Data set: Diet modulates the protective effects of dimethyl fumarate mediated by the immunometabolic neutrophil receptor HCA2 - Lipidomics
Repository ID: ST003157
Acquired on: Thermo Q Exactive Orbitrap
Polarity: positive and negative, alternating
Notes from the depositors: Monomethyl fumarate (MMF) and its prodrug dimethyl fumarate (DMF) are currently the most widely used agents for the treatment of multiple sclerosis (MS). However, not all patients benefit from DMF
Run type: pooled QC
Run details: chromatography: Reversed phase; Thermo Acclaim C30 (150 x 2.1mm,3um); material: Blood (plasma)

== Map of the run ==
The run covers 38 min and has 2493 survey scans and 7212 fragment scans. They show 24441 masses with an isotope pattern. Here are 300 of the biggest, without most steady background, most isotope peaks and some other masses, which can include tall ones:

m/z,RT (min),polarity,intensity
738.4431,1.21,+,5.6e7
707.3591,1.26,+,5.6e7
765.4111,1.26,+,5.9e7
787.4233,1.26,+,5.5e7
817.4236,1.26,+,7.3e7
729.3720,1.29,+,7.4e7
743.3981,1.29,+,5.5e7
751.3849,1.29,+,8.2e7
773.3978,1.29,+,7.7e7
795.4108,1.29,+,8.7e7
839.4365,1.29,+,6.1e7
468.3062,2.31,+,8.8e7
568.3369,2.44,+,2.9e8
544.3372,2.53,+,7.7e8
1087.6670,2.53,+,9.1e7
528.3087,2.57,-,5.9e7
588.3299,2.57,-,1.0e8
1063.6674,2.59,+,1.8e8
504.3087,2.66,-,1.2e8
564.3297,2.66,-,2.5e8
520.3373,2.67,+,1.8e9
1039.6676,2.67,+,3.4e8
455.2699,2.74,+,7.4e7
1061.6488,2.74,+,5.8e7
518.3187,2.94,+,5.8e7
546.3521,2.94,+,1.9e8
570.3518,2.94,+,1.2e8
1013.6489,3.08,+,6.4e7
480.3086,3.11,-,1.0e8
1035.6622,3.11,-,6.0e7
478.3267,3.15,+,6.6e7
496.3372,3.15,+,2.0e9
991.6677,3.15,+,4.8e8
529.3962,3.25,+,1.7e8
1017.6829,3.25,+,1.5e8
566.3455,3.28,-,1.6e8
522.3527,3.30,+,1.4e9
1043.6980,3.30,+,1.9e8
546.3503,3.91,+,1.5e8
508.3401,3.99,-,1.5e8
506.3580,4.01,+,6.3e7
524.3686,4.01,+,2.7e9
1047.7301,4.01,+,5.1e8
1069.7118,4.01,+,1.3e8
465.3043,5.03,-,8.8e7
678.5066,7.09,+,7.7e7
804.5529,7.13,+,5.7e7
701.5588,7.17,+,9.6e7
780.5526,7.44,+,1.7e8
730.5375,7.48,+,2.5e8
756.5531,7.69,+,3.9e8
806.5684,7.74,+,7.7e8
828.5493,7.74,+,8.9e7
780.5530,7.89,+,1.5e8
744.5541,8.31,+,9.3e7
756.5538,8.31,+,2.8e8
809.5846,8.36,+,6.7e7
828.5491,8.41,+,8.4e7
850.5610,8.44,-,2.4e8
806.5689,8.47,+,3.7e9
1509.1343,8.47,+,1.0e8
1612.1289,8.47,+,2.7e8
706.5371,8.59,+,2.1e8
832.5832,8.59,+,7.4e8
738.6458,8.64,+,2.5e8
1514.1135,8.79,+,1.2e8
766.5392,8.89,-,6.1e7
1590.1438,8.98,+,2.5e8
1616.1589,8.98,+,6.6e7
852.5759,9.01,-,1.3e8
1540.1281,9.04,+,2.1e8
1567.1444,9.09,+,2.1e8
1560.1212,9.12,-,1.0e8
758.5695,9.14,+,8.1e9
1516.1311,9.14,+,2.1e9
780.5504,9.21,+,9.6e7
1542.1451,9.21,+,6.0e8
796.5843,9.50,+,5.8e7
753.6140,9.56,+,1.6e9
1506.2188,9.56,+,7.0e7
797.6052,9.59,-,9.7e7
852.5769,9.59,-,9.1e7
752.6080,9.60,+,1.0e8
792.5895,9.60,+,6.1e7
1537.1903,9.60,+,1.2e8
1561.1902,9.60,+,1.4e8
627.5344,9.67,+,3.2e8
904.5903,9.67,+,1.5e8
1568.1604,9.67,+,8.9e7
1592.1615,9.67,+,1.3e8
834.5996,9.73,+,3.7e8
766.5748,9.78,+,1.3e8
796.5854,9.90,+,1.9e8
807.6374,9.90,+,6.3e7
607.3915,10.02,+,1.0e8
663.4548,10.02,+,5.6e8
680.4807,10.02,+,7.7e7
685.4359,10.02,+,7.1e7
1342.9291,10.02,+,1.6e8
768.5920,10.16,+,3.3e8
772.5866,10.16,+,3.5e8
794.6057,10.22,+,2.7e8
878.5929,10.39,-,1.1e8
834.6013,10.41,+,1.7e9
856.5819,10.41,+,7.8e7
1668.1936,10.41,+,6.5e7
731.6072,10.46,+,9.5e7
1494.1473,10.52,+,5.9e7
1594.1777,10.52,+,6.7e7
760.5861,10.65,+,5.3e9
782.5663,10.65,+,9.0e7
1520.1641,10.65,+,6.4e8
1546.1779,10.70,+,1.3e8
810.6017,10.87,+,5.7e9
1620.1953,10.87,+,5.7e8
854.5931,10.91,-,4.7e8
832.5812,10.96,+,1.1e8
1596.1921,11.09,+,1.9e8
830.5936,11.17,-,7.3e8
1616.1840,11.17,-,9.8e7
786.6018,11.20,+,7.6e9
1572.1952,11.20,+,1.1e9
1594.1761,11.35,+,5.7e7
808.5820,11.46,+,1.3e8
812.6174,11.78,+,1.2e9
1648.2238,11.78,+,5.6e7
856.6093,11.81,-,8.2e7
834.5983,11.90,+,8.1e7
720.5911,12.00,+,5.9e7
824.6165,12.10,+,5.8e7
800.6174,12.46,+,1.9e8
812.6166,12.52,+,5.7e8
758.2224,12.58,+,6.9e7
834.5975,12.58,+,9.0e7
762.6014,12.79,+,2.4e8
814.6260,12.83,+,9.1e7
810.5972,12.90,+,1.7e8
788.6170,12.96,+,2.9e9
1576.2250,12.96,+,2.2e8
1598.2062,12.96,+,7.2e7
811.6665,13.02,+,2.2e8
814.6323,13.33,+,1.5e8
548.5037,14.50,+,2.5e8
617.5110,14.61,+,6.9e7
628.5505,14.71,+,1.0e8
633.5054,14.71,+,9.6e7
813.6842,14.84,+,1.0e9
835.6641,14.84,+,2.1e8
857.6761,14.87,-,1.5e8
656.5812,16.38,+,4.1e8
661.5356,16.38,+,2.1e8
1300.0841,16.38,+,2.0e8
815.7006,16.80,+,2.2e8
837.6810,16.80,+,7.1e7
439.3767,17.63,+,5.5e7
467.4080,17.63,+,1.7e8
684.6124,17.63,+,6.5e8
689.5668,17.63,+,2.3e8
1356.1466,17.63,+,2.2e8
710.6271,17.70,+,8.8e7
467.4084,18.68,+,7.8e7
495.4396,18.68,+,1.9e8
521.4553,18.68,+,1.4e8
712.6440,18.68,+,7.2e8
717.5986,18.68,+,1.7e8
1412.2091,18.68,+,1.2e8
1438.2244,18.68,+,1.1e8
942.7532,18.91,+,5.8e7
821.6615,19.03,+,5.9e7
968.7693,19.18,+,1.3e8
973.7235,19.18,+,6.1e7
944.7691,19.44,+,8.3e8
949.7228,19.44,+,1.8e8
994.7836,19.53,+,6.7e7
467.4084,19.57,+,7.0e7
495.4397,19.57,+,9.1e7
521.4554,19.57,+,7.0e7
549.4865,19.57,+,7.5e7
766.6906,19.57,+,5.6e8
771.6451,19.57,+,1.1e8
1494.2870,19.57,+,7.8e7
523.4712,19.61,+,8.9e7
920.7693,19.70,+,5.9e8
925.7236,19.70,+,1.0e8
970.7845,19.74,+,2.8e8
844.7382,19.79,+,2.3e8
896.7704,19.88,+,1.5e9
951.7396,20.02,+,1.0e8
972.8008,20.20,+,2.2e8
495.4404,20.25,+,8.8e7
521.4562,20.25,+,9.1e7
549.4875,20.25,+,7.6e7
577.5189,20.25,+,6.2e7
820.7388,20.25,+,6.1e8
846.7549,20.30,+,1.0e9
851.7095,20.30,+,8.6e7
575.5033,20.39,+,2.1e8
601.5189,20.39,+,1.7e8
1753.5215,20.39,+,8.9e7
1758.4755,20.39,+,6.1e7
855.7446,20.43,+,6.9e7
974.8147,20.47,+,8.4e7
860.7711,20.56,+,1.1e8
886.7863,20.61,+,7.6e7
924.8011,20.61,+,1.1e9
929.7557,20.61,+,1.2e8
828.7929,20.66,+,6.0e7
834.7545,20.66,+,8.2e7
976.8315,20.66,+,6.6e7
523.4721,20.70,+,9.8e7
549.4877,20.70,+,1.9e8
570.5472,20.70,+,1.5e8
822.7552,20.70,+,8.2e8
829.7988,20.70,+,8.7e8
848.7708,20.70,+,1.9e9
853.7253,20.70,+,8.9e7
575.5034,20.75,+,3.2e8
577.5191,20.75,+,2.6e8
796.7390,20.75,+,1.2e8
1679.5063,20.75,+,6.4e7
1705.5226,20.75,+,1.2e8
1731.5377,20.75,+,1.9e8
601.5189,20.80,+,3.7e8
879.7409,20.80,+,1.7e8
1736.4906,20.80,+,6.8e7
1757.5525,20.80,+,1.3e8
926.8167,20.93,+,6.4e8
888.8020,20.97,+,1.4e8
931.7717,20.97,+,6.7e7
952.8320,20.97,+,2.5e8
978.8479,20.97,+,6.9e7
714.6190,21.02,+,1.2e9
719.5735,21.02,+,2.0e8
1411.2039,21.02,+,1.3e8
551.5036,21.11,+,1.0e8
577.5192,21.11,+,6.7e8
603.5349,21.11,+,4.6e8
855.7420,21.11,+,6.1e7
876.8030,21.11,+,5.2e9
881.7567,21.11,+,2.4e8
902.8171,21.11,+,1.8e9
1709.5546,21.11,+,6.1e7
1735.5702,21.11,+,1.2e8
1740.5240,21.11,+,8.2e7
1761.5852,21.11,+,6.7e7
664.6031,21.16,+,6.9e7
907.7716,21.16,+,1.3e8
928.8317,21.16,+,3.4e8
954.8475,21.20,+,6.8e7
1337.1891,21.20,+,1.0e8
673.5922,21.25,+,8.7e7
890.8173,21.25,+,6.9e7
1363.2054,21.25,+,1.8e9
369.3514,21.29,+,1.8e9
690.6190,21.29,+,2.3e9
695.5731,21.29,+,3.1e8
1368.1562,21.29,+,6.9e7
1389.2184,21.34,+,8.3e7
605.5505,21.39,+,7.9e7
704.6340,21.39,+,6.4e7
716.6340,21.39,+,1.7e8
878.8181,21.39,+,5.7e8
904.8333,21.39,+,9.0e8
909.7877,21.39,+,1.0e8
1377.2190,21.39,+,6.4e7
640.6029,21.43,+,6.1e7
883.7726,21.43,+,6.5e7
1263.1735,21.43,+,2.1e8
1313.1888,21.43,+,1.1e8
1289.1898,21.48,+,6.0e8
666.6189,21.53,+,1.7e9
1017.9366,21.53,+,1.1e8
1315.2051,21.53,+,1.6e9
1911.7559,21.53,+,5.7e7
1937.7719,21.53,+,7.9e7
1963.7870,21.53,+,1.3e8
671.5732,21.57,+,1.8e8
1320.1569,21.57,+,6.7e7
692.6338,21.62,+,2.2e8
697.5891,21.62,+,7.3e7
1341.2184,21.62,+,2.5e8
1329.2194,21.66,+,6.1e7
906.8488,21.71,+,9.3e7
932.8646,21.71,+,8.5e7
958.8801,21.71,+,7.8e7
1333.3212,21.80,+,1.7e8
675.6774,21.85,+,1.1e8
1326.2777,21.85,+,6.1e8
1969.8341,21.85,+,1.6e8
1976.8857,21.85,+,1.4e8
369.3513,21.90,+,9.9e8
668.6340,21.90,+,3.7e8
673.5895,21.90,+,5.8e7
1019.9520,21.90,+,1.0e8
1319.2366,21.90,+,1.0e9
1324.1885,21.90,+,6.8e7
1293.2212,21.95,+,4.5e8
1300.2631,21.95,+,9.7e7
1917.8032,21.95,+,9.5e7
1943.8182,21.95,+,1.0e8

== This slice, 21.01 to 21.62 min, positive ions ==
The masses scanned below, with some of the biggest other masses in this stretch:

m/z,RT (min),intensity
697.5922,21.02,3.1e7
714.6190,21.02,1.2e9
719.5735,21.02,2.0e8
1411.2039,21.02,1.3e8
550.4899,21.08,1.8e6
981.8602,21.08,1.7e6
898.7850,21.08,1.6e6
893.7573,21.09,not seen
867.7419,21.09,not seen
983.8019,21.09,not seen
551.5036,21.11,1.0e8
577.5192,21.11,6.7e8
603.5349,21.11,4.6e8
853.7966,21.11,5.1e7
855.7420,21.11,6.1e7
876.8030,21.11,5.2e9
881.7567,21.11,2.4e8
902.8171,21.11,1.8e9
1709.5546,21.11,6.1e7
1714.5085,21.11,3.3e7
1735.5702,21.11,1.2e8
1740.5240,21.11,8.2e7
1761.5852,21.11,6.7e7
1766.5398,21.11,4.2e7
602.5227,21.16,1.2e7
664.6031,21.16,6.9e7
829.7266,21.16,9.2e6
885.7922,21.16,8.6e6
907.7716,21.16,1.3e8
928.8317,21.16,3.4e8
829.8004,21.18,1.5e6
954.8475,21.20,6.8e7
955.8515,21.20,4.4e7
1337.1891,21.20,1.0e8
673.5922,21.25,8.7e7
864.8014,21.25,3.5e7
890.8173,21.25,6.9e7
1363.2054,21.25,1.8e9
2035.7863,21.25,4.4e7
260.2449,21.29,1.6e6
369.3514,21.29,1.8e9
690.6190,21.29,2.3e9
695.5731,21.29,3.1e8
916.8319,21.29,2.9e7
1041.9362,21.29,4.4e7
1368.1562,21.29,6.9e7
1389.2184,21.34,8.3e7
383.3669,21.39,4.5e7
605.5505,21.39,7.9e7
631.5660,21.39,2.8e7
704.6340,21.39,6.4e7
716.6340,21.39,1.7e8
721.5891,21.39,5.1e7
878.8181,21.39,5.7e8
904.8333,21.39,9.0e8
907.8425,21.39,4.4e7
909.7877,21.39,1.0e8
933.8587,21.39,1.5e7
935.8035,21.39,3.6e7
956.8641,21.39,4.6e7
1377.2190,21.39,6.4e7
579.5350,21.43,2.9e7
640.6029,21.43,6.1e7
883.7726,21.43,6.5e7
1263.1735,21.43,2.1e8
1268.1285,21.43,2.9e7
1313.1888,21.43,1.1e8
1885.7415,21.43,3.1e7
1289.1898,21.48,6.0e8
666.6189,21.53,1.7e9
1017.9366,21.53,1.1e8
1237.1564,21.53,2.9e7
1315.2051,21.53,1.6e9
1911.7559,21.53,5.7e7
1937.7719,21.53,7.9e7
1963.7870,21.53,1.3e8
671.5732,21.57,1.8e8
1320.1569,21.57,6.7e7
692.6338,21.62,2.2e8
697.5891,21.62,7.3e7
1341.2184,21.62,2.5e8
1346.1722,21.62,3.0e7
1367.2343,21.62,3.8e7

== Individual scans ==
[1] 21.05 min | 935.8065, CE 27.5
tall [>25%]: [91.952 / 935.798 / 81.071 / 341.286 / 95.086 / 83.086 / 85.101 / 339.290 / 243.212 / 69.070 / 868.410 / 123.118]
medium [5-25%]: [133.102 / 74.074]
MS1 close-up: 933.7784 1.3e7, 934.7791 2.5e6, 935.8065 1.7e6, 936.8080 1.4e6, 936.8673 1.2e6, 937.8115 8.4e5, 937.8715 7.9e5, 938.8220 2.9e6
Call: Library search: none. No formula scored well. Low-mass fragments fit 133.102 C10H13+, 123.118 C9H15+, 95.086 C7H11+, 85.101 C6H13+, 83.086 C6H11+, 81.071 C6H9+, 69.070 C5H9+.

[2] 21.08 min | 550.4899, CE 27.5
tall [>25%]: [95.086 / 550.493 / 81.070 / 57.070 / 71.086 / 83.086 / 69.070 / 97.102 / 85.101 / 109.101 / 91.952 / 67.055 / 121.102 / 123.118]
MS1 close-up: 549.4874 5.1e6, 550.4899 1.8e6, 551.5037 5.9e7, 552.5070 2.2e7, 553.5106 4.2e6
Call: Tentative composition C35H65O4+.

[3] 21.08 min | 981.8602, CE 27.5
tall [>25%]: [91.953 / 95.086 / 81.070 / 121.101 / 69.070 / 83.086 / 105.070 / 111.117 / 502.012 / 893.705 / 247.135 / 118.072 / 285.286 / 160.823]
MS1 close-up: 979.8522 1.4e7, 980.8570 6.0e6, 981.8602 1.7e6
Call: Ion formula C62H113N2O6+; adduct and structure open. This ion alone may not settle the call.
Peak assignments:
69.070 C5H9+
81.070 C6H9+
83.086 C6H11+
95.086 C7H11+
105.070 C8H9+
111.117 C8H15+
121.101 C9H13+
247.135 C15H19O3+

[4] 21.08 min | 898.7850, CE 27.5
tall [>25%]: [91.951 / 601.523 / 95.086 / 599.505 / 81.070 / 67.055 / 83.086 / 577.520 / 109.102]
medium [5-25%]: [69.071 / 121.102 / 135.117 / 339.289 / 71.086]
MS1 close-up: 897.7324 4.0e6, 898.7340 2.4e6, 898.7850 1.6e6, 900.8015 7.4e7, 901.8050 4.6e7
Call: Ion formula C57H104NO6+; adduct and structure open. Class: Glycerolipids. The spectrum may be mixed.
Peak assignments:
67.055 C5H7+
69.071 C5H9+
71.086 C5H11+
81.070 C6H9+
83.086 C6H11+
95.086 C7H11+
109.102 C8H13+
121.102 C9H13+
135.117 C10H15+
339.289 C21H39O3+
577.520 C37H69O4+
599.505 C39H67O4+
601.523 C39H69O4+

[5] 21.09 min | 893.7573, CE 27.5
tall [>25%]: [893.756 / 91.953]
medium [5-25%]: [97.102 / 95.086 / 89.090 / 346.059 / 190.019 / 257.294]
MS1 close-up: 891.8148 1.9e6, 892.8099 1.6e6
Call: Ion formula C56H102NaO6+; adduct and structure open. This ion alone may not settle the call.

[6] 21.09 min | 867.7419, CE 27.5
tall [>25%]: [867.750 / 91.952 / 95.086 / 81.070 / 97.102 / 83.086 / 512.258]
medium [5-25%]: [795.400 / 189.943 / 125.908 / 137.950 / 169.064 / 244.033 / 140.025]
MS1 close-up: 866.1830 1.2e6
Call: Tentative composition C54H100NaO6+. This scan alone may not settle the call.

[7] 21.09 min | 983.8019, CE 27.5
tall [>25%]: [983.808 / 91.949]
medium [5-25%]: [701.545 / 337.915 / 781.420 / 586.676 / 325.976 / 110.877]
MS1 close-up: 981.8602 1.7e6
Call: Ion formula C63H108NaO6+; adduct and structure open. This scan alone may not settle the call.

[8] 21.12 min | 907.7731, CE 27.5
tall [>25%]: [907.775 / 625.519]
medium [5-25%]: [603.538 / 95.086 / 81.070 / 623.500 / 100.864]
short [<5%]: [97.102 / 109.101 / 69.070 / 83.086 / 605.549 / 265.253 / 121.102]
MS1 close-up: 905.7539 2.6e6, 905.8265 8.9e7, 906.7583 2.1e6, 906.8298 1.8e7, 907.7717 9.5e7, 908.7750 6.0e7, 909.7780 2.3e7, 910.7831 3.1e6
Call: C57H104NaO6+; most likely C57H104O6 as [M+Na]+. No structure assigned. Class: Glycerolipids.
Peak assignments:
69.070 C5H9+
81.070 C6H9+
83.086 C6H11+
95.086 C7H11+
97.102 C7H13+
109.101 C8H13+
121.102 C9H13+
623.500 C39H68NaO4+
907.775 precursor

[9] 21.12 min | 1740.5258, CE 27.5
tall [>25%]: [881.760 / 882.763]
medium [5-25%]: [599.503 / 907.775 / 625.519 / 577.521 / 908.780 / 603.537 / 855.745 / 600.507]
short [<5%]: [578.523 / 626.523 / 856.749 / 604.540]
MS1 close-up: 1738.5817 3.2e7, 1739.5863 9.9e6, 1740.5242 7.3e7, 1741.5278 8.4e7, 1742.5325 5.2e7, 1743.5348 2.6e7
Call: Ion formula C110H204NaO12+; adduct and structure open. This ion alone may not settle the call. Some main peaks are unassigned, so the spectrum may be mixed.

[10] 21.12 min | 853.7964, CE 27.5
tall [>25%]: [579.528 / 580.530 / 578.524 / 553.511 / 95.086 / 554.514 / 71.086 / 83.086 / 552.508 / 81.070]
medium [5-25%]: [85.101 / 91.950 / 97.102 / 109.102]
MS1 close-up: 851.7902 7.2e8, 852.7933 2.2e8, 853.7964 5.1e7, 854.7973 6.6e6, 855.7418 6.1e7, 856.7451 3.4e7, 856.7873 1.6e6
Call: Tentative composition C52H105N2O6+. This ion alone may not settle the call.
Peak assignments:
71.086 C5H11+
81.070 C6H9+
83.086 C6H11+
85.101 C6H13+
95.086 C7H11+
97.102 C7H13+
109.102 C8H13+
554.514 C34H68NO4+
580.530 C36H70NO4+

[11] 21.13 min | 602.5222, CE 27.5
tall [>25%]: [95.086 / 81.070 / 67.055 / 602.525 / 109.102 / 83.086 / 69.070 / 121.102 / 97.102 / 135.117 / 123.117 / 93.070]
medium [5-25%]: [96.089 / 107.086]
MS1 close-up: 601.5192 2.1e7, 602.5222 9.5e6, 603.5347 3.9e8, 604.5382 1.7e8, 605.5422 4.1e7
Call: Tentative composition C39H69O4+.

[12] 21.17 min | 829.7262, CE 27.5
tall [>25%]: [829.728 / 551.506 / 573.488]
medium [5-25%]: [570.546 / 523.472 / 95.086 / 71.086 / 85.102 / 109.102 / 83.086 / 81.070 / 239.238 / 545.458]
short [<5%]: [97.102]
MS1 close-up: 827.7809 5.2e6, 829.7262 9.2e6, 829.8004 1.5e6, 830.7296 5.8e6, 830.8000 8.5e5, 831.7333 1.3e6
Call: Tentative composition C51H98NaO6+.
Peak assignments:
71.086 C5H11+
81.070 C6H9+
83.086 C6H11+
85.102 C6H13+
95.086 C7H11+
97.102 C7H13+
109.102 C8H13+
239.238 C16H31O+
545.458 C33H62NaO4+
573.488 C35H66NaO4+
829.728 precursor

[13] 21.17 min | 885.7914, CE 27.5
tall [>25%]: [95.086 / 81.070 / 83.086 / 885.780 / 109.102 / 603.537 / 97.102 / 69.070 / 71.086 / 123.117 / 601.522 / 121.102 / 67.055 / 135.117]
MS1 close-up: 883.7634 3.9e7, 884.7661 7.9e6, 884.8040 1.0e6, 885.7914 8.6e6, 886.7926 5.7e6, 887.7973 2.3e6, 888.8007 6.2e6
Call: Elutes with scan 8, and the two masses fit one molecule, C57H104O6, as [M+Na]+ there and [M+H]+ here. Level 3: C57H104O6 | [M+H]+ | TG 54:3 or isomer. Class: triacylglycerol.
Peak assignments:
67.055 C5H7+
69.070 C5H9+
81.070 C6H9+
83.086 C6H11+
95.086 C7H11+
97.102 C7H13+
109.102 C8H13+
121.102 C9H13+
123.117 C9H15+
135.117 C10H15+
603.537 C39H71O4+

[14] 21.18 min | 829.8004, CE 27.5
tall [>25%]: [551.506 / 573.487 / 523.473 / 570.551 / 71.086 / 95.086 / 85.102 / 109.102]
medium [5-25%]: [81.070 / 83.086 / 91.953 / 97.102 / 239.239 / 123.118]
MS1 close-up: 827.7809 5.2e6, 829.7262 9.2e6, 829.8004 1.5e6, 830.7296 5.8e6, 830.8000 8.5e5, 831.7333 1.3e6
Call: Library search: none. No formula scored well. Low-mass fragments fit 123.118 C9H15+, 109.102 C8H13+, 97.102 C7H13+, 95.086 C7H11+, 85.102 C6H13+, 83.086 C6H11+, 81.070 C6H9+, 71.086 C5H11+. The spectrum may be mixed.

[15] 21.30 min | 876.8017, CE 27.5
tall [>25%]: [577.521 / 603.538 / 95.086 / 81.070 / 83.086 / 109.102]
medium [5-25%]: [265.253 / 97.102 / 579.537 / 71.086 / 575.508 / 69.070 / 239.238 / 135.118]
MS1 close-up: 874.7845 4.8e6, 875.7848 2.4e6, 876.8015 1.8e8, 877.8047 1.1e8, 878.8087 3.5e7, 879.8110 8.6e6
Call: Lipid: TG 52:2 (C55H102O6, [M+NH4]+). Sum composition; the individual chains are not resolved.
Peak assignments:
69.070 C5H9+
71.086 C5H11+
81.070 C6H9+
83.086 C6H11+
95.086 C7H11+
97.102 C7H13+
109.102 C8H13+
135.118 C10H15+
239.238 C16H31O+
265.253 C18H33O+
575.508 C37H67O4+
577.521 C37H69O4+
579.537 C37H71O4+
603.538 C39H71O4+

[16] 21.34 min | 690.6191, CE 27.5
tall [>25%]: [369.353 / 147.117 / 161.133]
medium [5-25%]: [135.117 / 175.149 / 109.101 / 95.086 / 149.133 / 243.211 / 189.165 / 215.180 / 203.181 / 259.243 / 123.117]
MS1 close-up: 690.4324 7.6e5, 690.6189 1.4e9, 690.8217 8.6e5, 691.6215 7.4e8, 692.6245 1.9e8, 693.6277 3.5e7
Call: Level 3: CE 20:4 | C47H76O2 | [M+NH4]+.
Peak assignments:
95.086 C7H11+
109.101 C8H13+
123.117 C9H15+
135.117 C10H15+
147.117 C11H15+
149.133 C11H17+
161.133 C12H17+
175.149 C13H19+
189.165 C14H21+
203.181 C15H23+
215.180 C16H23+
243.211 C18H27+
259.243 C19H31+
369.353 C27H45+

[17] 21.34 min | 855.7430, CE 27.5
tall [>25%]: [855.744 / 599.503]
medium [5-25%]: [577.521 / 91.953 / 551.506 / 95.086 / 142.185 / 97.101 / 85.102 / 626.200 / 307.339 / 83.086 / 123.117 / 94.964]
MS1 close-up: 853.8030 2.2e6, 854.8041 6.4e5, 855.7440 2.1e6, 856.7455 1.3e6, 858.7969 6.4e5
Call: Tentative composition C55H99O6+.
Peak assignments:
83.086 C6H11+
85.102 C6H13+
95.086 C7H11+
97.101 C7H13+
123.117 C9H15+
307.339 C22H43+
551.506 C35H67O4+
577.521 C37H69O4+
599.503 C39H67O4+
855.744 precursor

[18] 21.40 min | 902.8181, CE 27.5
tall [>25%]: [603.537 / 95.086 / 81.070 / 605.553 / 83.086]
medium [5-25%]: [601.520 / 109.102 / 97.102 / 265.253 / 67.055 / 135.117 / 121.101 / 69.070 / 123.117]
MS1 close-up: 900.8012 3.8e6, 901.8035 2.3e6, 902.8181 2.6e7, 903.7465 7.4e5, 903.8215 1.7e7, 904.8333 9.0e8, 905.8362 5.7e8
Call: This mass peaks at the same time as that of scan 13, and together they fit one molecule, C57H104O6, as [M+H]+ there and [M+NH4]+ here. [M+NH4]+ of TG 54:3, C57H104O6 (rule-based lipid annotation). Sum composition; the individual chains are not resolved.
Peak assignments:
67.055 C5H7+
69.070 C5H9+
81.070 C6H9+
83.086 C6H11+
95.086 C7H11+
97.102 C7H13+
109.102 C8H13+
121.101 C9H13+
123.117 C9H15+
135.117 C10H15+
265.253 C18H33O+
601.520 C39H69O4+
603.537 C39H71O4+
605.553 C39H73O4+

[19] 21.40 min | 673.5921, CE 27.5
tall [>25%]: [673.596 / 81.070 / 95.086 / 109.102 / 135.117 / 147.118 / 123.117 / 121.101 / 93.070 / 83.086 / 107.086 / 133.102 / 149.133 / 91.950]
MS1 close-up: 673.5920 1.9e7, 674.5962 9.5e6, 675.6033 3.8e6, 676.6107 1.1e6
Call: Appears at about the same time as scan 16, and together they fit one molecule, C47H76O2, as [M+NH4]+ there and [M+H]+ here. Likely the lipid CE 20:4 (C47H76O2, [M+H]+).
Peak assignments:
81.070 C6H9+
83.086 C6H11+
93.070 C7H9+
95.086 C7H11+
107.086 C8H11+
109.102 C8H13+
121.101 C9H13+
123.117 C9H15+
133.102 C10H13+
135.117 C10H15+
147.118 C11H15+
149.133 C11H17+
673.596 precursor

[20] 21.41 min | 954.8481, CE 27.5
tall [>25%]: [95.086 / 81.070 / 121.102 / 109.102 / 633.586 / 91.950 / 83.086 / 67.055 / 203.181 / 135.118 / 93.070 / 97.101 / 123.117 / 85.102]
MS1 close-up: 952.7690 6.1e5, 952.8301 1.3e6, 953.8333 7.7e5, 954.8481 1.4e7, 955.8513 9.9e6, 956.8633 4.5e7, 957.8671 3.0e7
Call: Level 3: TG 58:5 | C61H108O6 | [M+NH4]+. Only the total of carbons and double bonds is known.
Peak assignments:
67.055 C5H7+
81.070 C6H9+
83.086 C6H11+
85.102 C6H13+
93.070 C7H9+
95.086 C7H11+
97.101 C7H13+
109.102 C8H13+
121.102 C9H13+
123.117 C9H15+
135.118 C10H15+
203.181 C15H23+
633.586 C41H77O4+

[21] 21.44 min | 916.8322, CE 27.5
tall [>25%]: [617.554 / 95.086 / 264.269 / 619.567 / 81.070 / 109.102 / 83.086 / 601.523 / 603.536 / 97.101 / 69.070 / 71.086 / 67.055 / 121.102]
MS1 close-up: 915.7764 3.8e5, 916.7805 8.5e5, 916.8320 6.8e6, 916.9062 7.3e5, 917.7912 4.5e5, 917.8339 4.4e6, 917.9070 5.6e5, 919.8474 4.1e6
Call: Ion formula C58H110NO6+; adduct and structure open. Class: Glycerolipids.
Peak assignments:
67.055 C5H7+
69.070 C5H9+
71.086 C5H11+
81.070 C6H9+
83.086 C6H11+
95.086 C7H11+
97.101 C7H13+
109.102 C8H13+
121.102 C9H13+
264.269 C18H34N+
601.523 C39H69O4+
603.536 C39H71O4+
617.554 C40H73O4+
619.567 C40H75O4+

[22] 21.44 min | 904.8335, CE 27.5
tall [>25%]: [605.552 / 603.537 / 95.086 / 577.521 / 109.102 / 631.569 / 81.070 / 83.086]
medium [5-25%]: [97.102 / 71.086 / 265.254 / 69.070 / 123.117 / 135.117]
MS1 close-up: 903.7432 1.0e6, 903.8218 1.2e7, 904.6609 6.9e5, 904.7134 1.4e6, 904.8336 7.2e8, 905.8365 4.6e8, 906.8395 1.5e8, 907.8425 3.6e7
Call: Level 3: TG 54:2 | C57H106O6 | [M+NH4]+.
Peak assignments:
69.070 C5H9+
71.086 C5H11+
81.070 C6H9+
83.086 C6H11+
95.086 C7H11+
97.102 C7H13+
109.102 C8H13+
123.117 C9H15+
135.117 C10H15+
265.254 C18H33O+
577.521 C37H69O4+
603.537 C39H71O4+
605.552 C39H73O4+
631.569 C41H75O4+

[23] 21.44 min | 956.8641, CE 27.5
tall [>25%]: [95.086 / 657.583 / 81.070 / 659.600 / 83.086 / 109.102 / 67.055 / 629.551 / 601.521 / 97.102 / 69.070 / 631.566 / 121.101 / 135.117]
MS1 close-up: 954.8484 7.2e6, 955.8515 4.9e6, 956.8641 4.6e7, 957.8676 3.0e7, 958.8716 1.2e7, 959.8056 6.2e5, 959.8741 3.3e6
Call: Lipid: TG 58:4 (C61H110O6, [M+NH4]+). Only the total of carbons and double bonds is known.
Peak assignments:
67.055 C5H7+
69.070 C5H9+
81.070 C6H9+
83.086 C6H11+
95.086 C7H11+
97.102 C7H13+
109.102 C8H13+
121.101 C9H13+
135.117 C10H15+
601.521 C39H69O4+
629.551 C41H73O4+
631.566 C41H75O4+
657.583 C43H77O4+
659.600 C43H79O4+

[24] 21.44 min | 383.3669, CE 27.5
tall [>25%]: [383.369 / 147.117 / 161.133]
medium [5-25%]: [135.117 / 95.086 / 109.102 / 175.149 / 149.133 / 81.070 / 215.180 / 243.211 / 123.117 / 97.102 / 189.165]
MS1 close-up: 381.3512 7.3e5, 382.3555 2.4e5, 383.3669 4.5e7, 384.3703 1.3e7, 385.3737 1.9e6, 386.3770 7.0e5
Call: Ion formula C28H47+; adduct and structure open. Class: Steroids and steroid derivatives.
Candidates, with the chance of each:
Campesterol, CC(C)C(C)CCC(C)C1CCC2C3CC=C4CC(O)CCC4(C)C3CCC12C as [M+H-H2O]+, p=0.26
6alpha-hydroxycampestanol, CC(C)C(C)CCC(C)C1CCC2C3CC(O)C4CC(O)CCC4(C)C3CCC12C as [M+H-2H2O]+, p=0.04
something else, p=0.70
Peak assignments:
81.070 C6H9+
95.086 C7H11+
97.102 C7H13+
109.102 C8H13+
123.117 C9H15+
135.117 C10H15+
147.117 C11H15+
149.133 C11H17+
161.133 C12H17+
175.149 C13H19+
189.165 C14H21+ (loss of C14H26)
215.180 C16H23+ (loss of C12H24)
243.211 C18H27+ (loss of C10H20)
383.369 precursor

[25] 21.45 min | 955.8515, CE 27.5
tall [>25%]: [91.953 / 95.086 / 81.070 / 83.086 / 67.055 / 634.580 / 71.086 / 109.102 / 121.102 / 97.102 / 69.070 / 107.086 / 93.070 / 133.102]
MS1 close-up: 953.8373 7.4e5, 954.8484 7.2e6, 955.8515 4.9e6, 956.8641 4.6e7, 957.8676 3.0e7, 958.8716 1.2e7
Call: Ion formula C61H112NO6+; adduct and structure open. Class: Glycerolipids. The selected precursor is its M+1 isotope peak.

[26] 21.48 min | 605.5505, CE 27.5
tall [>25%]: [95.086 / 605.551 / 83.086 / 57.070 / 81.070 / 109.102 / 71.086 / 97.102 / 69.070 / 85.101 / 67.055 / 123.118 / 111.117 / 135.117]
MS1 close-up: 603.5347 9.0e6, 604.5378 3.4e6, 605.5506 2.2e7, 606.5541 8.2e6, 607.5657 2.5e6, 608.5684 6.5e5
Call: Comes out with scan 22, whose fragments include this mass, so it may be a piece formed before the scan. Going by this scan only: Ion formula C39H73O4+; adduct and structure open. Class: Glycerolipids.
Peak assignments:
57.070 C4H9+
67.055 C5H7+
69.070 C5H9+
71.086 C5H11+
81.070 C6H9+
83.086 C6H11+
85.101 C6H13+
95.086 C7H11+
97.102 C7H13+
109.102 C8H13+
111.117 C8H15+
123.118 C9H15+
135.117 C10H15+
605.551 precursor

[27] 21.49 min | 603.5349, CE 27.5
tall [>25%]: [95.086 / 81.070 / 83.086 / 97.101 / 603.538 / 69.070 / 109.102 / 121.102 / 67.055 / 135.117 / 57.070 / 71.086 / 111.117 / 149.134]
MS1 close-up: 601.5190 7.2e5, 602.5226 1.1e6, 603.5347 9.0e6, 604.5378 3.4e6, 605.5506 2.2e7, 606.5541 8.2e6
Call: Appears at about the same time as scan 18, which has this ion among its fragments, so it may be a piece broken off in the ion source. Going by this scan only: C39H71O4+; most likely C39H72O5 as [M+H-H2O]+. No structure assigned. Class: Glycerolipids.
Peak assignments:
57.070 C4H9+
67.055 C5H7+
69.070 C5H9+
71.086 C5H11+
81.070 C6H9+
83.086 C6H11+
95.086 C7H11+
97.101 C7H13+
109.102 C8H13+
111.117 C8H15+
121.102 C9H13+
135.117 C10H15+
149.134 C11H17+
603.538 precursor

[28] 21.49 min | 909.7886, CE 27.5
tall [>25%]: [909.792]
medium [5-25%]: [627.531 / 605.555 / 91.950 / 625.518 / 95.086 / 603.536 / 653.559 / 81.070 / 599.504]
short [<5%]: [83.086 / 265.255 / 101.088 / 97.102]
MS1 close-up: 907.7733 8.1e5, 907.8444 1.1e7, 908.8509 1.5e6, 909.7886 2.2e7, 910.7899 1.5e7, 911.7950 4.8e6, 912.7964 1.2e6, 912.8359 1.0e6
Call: Comes out with scan 22, and together they fit one molecule, C57H106O6, as [M+NH4]+ there and [M+Na]+ here. So this ion is probably C57H106NaO6+.
Peak assignments:
81.070 C6H9+
83.086 C6H11+
95.086 C7H11+
97.102 C7H13+
265.255 C18H33O+
605.555 C39H73O4+
625.518 C39H70NaO4+
627.531 C39H72NaO4+
909.792 precursor

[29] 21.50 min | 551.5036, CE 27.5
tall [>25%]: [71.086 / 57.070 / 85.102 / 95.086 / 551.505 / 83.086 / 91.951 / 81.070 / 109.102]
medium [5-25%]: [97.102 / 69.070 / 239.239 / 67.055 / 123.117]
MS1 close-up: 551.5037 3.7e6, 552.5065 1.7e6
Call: Ion formula C35H67O4+; adduct and structure open. Class: Glycerolipids.
Peak assignments:
57.070 C4H9+
67.055 C5H7+
69.070 C5H9+
71.086 C5H11+
81.070 C6H9+
83.086 C6H11+
85.102 C6H13+
95.086 C7H11+
97.102 C7H13+
109.102 C8H13+
123.117 C9H15+
239.239 C16H31O+
551.505 precursor

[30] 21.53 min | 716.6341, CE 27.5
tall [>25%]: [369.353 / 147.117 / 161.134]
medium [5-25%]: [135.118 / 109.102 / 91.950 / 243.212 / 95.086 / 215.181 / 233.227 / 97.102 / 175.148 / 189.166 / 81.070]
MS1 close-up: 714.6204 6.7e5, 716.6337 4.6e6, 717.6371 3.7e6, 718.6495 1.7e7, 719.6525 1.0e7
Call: CE 22:5, C49H78O2, [M+NH4]+; cholesteryl ester by its class-specific fragments. Double-bond position and branching are not determined.
Peak assignments:
81.070 C6H9+
95.086 C7H11+
97.102 C7H13+
109.102 C8H13+
135.118 C10H15+
147.117 C11H15+
161.134 C12H17+
175.148 C13H19+
215.181 C16H23+
233.227 C17H29+
243.212 C18H27+
369.353 C27H45+

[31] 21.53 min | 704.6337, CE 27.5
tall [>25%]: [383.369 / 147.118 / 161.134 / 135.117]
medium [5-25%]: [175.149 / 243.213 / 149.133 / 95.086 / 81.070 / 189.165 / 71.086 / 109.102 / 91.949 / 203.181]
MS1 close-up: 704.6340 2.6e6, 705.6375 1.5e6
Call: C48H82NO2+; most likely C48H78O2 as [M+NH4]+. No structure assigned. Class: Steroids and steroid derivatives.
Candidates for C48H78O2 [M+NH4]+, with the chance of each:
CCCCCC=CCC=CCC=CCCCCCCC(=O)OC1CCC2(C)C(=CCC3C2CCC2(C)C(C(C)C=CC(C)C(C)C)CCC32)C1, p=0.11
CCC=CCC=CCC=CCC=CCCCCCC(=O)OC1CCC2(C)C(=CCC3C2CCC2(C)C(C(C)CCC(CC)C(C)C)CCC32)C1, p=0.04
something else, p=0.85
Peak assignments:
71.086 C5H11+
81.070 C6H9+
95.086 C7H11+
109.102 C8H13+
135.117 C10H15+
147.118 C11H15+
149.133 C11H17+
161.134 C12H17+
175.149 C13H19+
189.165 C14H21+
203.181 C15H23+
243.213 C18H27+
383.369 C28H47+

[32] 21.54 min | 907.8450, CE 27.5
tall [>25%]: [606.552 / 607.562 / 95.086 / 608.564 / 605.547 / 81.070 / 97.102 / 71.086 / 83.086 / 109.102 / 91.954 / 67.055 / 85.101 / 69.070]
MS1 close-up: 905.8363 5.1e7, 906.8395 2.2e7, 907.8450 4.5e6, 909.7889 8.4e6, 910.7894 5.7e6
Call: Ion formula C56H111N2O6+; adduct and structure open. This ion alone may not settle the call.
Peak assignments:
67.055 C5H7+
69.070 C5H9+
71.086 C5H11+
81.070 C6H9+
83.086 C6H11+
85.101 C6H13+
95.086 C7H11+
97.102 C7H13+
109.102 C8H13+
605.547 C34H73N2O6+
606.552 C38H72NO4+
608.564 C38H74NO4+

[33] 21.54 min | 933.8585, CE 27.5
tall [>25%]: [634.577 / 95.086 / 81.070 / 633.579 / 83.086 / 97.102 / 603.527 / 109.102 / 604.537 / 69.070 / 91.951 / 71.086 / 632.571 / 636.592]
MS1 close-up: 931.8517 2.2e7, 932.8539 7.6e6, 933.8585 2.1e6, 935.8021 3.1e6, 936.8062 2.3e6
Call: Ion formula C58H113N2O6+; adduct and structure open. This ion alone may not settle the call.
Peak assignments:
69.070 C5H9+
71.086 C5H11+
81.070 C6H9+
83.086 C6H11+
95.086 C7H11+
97.102 C7H13+
109.102 C8H13+
603.527 C38H69NO4+•
633.579 C36H77N2O6+
634.577 C40H76NO4+
636.592 C40H78NO4+

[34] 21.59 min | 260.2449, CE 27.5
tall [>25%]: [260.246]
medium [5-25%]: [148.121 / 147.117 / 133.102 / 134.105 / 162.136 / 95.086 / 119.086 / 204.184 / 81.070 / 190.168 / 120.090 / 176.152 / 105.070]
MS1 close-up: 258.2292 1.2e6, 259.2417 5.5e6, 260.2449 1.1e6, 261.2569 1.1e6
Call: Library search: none. No formula scored well. Losses from the precursor: C4H8 to 204.184.

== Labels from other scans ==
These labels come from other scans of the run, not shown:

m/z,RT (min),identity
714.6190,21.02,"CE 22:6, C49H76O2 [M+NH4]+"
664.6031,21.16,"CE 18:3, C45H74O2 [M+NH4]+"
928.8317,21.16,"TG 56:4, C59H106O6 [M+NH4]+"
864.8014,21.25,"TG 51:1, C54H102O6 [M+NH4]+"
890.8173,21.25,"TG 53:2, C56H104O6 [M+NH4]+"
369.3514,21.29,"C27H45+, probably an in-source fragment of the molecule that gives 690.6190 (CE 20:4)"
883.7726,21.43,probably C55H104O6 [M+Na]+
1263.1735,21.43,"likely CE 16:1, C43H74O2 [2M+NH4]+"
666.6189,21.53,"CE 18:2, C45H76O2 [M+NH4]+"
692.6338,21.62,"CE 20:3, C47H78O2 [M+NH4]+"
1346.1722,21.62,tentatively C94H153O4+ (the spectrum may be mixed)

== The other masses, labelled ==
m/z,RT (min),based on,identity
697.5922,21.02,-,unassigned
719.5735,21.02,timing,probably [M+Na]+ of the molecule that gives 714.6190 (CE 22:6)
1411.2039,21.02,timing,probably [2M+NH4]+ of the molecule that gives 714.6190 (CE 22:6)
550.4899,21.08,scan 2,perhaps an isotope peak of C35H65O4+
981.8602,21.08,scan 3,probably C62H113N2O6+
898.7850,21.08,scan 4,C57H104NO6+ (the spectrum may be mixed)
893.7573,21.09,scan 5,"probably C56H102NaO6+ (not in the survey scan, so doubtful)"
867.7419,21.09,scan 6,"tentatively C54H100NaO6+ (not in the survey scan, so doubtful)"
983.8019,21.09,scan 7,"probably C63H108NaO6+ (not in the survey scan, so doubtful)"
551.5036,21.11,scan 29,C35H67O4+
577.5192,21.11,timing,probably an in-source fragment of the molecule that gives 876.8030 (TG 52:2)
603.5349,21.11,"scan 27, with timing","C39H71O4+, probably an in-source fragment of the molecule that gives 902.8171 (TG 54:3)"
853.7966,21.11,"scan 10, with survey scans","probably an isotope peak of 850.7872, and not the ion that its scan alone suggests"
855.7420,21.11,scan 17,tentatively C55H99O6+
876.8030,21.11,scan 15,"TG 52:2, C55H102O6 [M+NH4]+"
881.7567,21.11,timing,probably [M+Na]+ of the molecule that gives 876.8030 (TG 52:2)
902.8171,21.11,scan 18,"TG 54:3, C57H104O6 [M+NH4]+"
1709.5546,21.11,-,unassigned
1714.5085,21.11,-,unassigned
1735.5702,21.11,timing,probably [2M+NH4]+ of the molecule that gives 876.8030 (TG 52:2)
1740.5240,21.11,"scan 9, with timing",probably [2M+Na]+ of the molecule that gives 876.8030 (TG 52:2)
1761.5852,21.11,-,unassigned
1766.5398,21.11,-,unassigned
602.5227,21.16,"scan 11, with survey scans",probably an isotope peak of 601.5190
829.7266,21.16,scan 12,tentatively C51H98NaO6+
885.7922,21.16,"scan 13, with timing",probably [M+H]+ of the molecule that gives 902.8171 (TG 54:3)
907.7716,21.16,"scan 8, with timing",probably [M+Na]+ of the molecule that gives 902.8171 (TG 54:3)
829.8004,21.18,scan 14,unassigned
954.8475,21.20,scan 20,"TG 58:5, C61H108O6 [M+NH4]+"
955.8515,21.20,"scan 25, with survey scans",probably an isotope peak of 954.8475
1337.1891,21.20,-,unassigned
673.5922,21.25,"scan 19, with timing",probably [M+H]+ of the molecule that gives 690.6190 (CE 20:4)
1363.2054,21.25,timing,probably [2M+NH4]+ of the molecule that gives 690.6190 (CE 20:4)
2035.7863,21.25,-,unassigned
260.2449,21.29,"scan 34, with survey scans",probably an isotope peak of 259.2418
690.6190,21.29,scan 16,"CE 20:4, C47H76O2 [M+NH4]+"
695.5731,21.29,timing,probably [M+Na]+ of the molecule that gives 690.6190 (CE 20:4)
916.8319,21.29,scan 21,C58H110NO6+
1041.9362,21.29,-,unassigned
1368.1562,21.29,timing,probably [2M+Na]+ of the molecule that gives 690.6190 (CE 20:4)
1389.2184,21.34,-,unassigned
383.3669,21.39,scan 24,C28H47+
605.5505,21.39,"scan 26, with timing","C39H73O4+, probably an in-source fragment of the molecule that gives 904.8333 (TG 54:2)"
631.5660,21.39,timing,probably an in-source fragment of the molecule that gives 956.8641 (TG 58:4)
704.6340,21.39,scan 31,probably C48H78O2 [M+NH4]+
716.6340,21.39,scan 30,"CE 22:5, C49H78O2 [M+NH4]+"
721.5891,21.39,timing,probably [M+Na]+ of the molecule that gives 716.6340 (CE 22:5)
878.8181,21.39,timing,probably [M+NH4]+ of the molecule that gives 883.7726 (C55H104O6)
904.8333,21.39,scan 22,"TG 54:2, C57H106O6 [M+NH4]+"
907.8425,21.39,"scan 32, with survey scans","probably an isotope peak of 904.8333, and not the ion that its scan alone suggests"
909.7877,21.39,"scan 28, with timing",probably [M+Na]+ of the molecule that gives 904.8333 (TG 54:2)
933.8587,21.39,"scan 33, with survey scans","probably an isotope peak of 930.8481, and not the ion that its scan alone suggests"
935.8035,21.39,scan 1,unassigned
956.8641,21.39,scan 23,"TG 58:4, C61H110O6 [M+NH4]+"
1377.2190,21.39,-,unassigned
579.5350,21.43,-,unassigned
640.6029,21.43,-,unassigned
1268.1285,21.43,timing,probably [2M+Na]+ of the molecule that gives 1263.1735 (likely CE 16:1)
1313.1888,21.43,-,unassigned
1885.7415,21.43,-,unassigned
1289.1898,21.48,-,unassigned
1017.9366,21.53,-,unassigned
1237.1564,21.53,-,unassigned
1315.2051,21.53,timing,probably [2M+NH4]+ of the molecule that gives 666.6189 (CE 18:2)
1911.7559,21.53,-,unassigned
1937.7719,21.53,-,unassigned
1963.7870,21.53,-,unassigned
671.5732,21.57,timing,probably [M+Na]+ of the molecule that gives 666.6189 (CE 18:2)
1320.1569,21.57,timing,probably [2M+Na]+ of the molecule that gives 666.6189 (CE 18:2)
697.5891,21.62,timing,probably [M+Na]+ of the molecule that gives 692.6338 (CE 20:3)
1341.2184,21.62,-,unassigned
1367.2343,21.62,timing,probably [2M+NH4]+ of the molecule that gives 692.6338 (CE 20:3)

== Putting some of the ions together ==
- At 21.02 min, 3 masses probably come from one molecule, CE 22:6 (C49H76O2): 714.6190 [M+NH4]+, 719.5735 [M+Na]+ and 1411.2039 [2M+NH4]+.
- At 21.11 min, 5 masses probably come from one molecule, TG 52:2 (C55H102O6): 876.8030 [M+NH4]+, 881.7567 [M+Na]+, 1740.5240 [2M+Na]+, 1735.5702 [2M+NH4]+ and 577.5192 fragment.
- At 21.11 min, 4 masses probably come from one molecule, TG 54:3 (C57H104O6): 902.8171 [M+NH4]+, 885.7922 [M+H]+, 907.7716 [M+Na]+ and 603.5349 fragment.
- At 21.29 min, 6 masses probably come from one molecule, CE 20:4 (C47H76O2): 690.6190 [M+NH4]+, 673.5922 [M+H]+, 695.5731 [M+Na]+, 1368.1562 [2M+Na]+, 1363.2054 [2M+NH4]+ and 369.3514 fragment.
- At 21.39 min, 3 masses probably come from one molecule, TG 54:2 (C57H106O6): 904.8333 [M+NH4]+, 909.7877 [M+Na]+ and 605.5505 fragment.
- At 21.39 min, 2 masses probably come from one molecule, CE 22:5 (C49H78O2): 716.6340 [M+NH4]+ and 721.5891 [M+Na]+.
- At 21.39 min, 2 masses probably come from one molecule, TG 58:4 (C61H110O6): 956.8641 [M+NH4]+ and 631.5660 fragment.
- At 21.43 min, 2 masses probably come from one molecule, likely CE 16:1 (C43H74O2): 1263.1735 [2M+NH4]+ and 1268.1285 [2M+Na]+.
- At 21.43 min, 2 masses probably come from one molecule, C55H104O6: 883.7726 [M+Na]+ and 878.8181 [M+NH4]+.
- At 21.53 min, 4 masses probably come from one molecule, CE 18:2 (C45H76O2): 666.6189 [M+NH4]+, 671.5732 [M+Na]+, 1320.1569 [2M+Na]+ and 1315.2051 [2M+NH4]+.
- At 21.62 min, 3 masses probably come from one molecule, CE 20:3 (C47H78O2): 692.6338 [M+NH4]+, 697.5891 [M+Na]+ and 1367.2343 [2M+NH4]+.